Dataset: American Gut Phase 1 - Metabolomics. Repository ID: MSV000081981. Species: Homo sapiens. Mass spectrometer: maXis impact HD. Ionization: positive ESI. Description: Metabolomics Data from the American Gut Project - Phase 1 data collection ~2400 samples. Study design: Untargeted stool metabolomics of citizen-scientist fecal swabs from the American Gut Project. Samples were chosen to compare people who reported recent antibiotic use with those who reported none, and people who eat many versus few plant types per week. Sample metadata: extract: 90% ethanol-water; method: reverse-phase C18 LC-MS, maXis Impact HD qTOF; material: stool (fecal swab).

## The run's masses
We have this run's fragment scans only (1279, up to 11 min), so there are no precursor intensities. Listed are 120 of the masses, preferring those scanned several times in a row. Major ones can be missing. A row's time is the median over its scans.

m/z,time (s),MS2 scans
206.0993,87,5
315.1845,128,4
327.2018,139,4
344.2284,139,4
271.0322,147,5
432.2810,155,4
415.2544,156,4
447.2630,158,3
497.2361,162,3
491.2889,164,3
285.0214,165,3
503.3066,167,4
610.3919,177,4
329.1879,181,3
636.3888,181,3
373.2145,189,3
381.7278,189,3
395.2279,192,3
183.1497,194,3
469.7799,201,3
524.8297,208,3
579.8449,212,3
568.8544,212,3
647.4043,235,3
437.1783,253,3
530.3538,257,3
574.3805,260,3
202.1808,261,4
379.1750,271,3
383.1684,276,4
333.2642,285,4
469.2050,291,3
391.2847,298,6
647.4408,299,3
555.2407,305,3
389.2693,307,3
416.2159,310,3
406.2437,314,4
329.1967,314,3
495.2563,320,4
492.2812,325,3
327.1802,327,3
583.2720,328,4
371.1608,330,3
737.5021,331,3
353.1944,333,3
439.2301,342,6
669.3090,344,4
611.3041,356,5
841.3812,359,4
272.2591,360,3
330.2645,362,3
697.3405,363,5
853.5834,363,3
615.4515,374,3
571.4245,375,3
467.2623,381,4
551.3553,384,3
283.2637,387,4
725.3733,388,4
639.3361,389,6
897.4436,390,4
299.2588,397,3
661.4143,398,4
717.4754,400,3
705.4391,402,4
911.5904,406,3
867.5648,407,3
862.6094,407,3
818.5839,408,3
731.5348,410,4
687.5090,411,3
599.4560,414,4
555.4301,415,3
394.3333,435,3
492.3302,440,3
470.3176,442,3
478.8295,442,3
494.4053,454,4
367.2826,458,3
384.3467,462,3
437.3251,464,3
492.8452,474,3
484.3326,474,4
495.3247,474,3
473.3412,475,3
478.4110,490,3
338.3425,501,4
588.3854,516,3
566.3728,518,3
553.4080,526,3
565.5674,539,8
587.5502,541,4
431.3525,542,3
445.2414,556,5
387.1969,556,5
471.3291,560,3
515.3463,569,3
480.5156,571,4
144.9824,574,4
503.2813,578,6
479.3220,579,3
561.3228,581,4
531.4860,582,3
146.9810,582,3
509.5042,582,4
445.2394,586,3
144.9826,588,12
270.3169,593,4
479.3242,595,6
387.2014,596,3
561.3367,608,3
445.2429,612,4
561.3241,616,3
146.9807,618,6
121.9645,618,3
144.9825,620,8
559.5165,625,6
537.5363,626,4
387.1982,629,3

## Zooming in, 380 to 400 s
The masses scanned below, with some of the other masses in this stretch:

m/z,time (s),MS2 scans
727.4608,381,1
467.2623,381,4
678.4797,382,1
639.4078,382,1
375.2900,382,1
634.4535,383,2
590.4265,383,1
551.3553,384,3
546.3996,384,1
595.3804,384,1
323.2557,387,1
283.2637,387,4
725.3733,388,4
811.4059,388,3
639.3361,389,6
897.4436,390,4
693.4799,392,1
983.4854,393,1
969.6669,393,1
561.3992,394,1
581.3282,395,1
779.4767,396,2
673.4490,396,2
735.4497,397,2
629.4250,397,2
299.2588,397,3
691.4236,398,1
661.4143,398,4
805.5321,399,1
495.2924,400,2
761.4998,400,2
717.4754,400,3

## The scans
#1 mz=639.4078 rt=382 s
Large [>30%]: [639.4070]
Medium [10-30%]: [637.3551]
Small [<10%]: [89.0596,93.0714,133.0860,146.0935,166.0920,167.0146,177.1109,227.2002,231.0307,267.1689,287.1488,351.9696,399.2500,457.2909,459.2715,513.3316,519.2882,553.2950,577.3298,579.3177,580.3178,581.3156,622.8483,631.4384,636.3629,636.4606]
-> Tentative composition C35H59O10+. This scan alone may not settle the call.

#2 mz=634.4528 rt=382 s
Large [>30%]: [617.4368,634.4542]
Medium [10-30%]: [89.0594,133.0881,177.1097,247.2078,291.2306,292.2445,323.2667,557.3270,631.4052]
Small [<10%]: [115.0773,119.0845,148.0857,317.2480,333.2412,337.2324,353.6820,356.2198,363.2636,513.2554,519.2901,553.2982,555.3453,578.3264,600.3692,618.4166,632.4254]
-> Tentative composition C33H64NO10+.

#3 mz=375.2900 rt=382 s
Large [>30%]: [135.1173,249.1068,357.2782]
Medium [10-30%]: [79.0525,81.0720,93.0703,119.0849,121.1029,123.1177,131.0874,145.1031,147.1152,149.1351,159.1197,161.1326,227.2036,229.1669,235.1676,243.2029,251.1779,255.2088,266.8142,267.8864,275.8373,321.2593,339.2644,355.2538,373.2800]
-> Ion formula C24H39O3+; adduct and structure open.

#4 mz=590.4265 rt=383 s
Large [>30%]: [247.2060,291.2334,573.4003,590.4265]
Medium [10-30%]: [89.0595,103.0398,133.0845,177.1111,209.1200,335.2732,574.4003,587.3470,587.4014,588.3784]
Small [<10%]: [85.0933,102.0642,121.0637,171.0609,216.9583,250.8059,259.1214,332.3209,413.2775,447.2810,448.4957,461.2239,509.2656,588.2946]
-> Tentative composition C31H60NO9+.

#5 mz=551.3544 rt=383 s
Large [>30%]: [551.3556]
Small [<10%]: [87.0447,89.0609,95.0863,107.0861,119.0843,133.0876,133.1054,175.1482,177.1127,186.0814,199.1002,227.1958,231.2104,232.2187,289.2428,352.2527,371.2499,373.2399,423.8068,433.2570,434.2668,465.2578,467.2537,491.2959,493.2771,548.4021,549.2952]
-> Tentative composition C31H51O8+. This scan alone may not settle the call.

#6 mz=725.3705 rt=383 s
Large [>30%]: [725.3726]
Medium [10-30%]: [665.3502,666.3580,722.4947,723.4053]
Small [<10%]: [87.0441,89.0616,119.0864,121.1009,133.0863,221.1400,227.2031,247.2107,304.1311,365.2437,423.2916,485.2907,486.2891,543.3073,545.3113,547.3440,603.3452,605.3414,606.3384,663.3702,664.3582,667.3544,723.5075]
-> Tentative composition C35H58NaO14+. This scan alone may not settle the call.

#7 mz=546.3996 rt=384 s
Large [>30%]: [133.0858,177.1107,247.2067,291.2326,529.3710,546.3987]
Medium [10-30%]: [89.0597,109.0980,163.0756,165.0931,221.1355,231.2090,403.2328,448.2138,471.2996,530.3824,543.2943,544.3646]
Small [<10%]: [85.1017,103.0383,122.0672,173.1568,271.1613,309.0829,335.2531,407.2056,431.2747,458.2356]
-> C29H56NO8+; most likely C29H52O8 as [M+NH4]+. No structure assigned.
Annotated peaks: 85.1017: C6H13+ | 103.0383: C4H7O3+ | 163.0756: C10H11O2+ | 231.2090: C17H27+ | 247.2067: C17H27O+ | 291.2326: C19H31O2+ | 403.2328: C20H35O8+ | 529.3710: C29H53O8+ | 546.3987: C29H56NO8+ (precursor)
Structure candidates for C29H52O8 [M+NH4]+, most likely first: CCCCCCCCCc1ccc(OCCOCCOCCOCCOCCOCCOCCO)cc1 (48%) | CCCCCCCCCc1ccccc1OCCOCCOCCOCCOCCOCCOCCO (5%) | CC(C)CCCCCCc1ccccc1OCCOCCOCCOCCOCCOCCOCCO (3%) | something else (44%)

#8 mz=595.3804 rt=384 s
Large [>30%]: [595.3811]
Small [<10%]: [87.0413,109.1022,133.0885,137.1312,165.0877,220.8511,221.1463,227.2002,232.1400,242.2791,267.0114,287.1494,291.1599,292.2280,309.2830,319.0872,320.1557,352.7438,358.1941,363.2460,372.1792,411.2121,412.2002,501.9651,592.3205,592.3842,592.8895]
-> Tentative composition C31H56NaO9+. This scan alone may not settle the call.

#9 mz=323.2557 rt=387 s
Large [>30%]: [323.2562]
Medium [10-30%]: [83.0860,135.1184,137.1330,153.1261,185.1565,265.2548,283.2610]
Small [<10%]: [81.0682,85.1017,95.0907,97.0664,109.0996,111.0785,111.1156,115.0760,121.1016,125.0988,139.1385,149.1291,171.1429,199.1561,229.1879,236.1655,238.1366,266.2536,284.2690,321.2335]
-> Tentative composition C20H35O3+. This scan alone may not settle the call.

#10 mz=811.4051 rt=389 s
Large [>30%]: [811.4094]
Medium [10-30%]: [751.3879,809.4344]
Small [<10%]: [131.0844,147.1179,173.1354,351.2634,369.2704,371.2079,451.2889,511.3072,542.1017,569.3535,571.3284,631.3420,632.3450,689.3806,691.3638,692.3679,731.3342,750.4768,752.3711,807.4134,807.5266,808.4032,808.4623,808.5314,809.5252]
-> Tentative composition C41H63O16+. This scan alone may not settle the call.

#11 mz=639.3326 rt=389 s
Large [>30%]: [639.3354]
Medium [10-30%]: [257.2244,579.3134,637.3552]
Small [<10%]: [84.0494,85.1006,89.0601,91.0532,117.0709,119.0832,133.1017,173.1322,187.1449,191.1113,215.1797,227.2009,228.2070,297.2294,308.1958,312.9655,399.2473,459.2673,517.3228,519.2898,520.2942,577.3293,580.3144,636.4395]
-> Tentative composition C31H52NaO12+. This scan alone may not settle the call.
Annotated peaks: 85.1006: C6H13+ | 89.0601: C4H9O2+ | 91.0532: C7H7+ | 133.1017: C10H13+ | 173.1322: C13H17+ | 215.1797: C16H23+ | 227.2009: C14H27O2+ | 399.2473: C23H36NaO4+ | 517.3228: C23H49O12+ | 519.2898: C27H44NaO8+ | 579.3134: C29H48NaO10+ | 639.3354: C31H52NaO12+ (precursor)

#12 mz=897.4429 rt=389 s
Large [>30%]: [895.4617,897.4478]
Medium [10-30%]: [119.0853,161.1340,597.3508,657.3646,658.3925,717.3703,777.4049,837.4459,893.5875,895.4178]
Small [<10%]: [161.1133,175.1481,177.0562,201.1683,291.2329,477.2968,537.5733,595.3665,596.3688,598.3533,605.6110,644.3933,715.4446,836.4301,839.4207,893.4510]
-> Tentative composition C43H70NaO18+. This scan alone may not settle the call.

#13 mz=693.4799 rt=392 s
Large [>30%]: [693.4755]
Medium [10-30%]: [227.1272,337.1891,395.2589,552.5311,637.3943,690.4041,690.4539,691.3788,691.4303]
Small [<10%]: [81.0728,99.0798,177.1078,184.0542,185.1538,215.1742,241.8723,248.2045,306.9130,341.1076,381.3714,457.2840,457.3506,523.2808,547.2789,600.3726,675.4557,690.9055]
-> Tentative composition C36H69O12+. This scan alone may not settle the call.

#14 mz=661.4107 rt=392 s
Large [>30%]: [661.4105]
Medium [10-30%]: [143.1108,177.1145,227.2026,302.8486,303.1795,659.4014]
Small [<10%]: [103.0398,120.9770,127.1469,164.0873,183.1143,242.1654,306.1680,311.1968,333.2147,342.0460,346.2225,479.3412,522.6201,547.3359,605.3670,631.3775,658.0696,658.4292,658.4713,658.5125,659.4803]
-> Tentative composition C34H61O12+. This scan alone may not settle the call.

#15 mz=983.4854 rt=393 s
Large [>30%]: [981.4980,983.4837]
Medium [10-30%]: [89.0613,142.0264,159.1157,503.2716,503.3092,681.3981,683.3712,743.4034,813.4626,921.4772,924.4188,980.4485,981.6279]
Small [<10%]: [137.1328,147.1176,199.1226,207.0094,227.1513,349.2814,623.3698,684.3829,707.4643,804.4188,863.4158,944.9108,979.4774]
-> Tentative composition C47H76NaO20+. This scan alone may not settle the call.

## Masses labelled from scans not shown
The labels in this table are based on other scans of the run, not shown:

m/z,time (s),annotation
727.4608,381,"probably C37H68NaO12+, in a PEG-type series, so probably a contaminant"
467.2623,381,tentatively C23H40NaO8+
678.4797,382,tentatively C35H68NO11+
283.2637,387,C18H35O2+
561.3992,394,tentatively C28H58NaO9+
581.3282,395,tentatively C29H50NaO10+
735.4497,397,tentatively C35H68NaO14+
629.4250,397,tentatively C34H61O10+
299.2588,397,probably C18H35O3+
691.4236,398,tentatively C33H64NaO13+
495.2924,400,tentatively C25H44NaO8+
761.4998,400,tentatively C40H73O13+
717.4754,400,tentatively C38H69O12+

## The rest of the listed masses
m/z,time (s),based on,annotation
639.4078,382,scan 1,"tentatively C35H59O10+, in a PEG-type series, so probably a contaminant"
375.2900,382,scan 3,probably C24H39O3+
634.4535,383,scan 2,tentatively C33H64NO10+
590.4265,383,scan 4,tentatively C31H60NO9+
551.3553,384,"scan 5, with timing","tentatively C31H51O8+, though it may just be [M+Na]+ of the molecule that gives 546.3996 (C29H52O8)"
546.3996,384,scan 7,probably C29H52O8 [M+NH4]+
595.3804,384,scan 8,"tentatively C31H56NaO9+, in a PEG-type series, so probably a contaminant"
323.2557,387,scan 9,tentatively C20H35O3+
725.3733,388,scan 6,tentatively C35H58NaO14+
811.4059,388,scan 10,tentatively C41H63O16+
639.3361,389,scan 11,tentatively C31H52NaO12+
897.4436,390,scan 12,tentatively C43H70NaO18+
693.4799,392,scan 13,tentatively C36H69O12+
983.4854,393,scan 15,tentatively C47H76NaO20+
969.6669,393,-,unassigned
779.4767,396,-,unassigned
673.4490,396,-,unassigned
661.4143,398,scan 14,"tentatively C34H61O12+, in a PEG-type series, so probably a contaminant"
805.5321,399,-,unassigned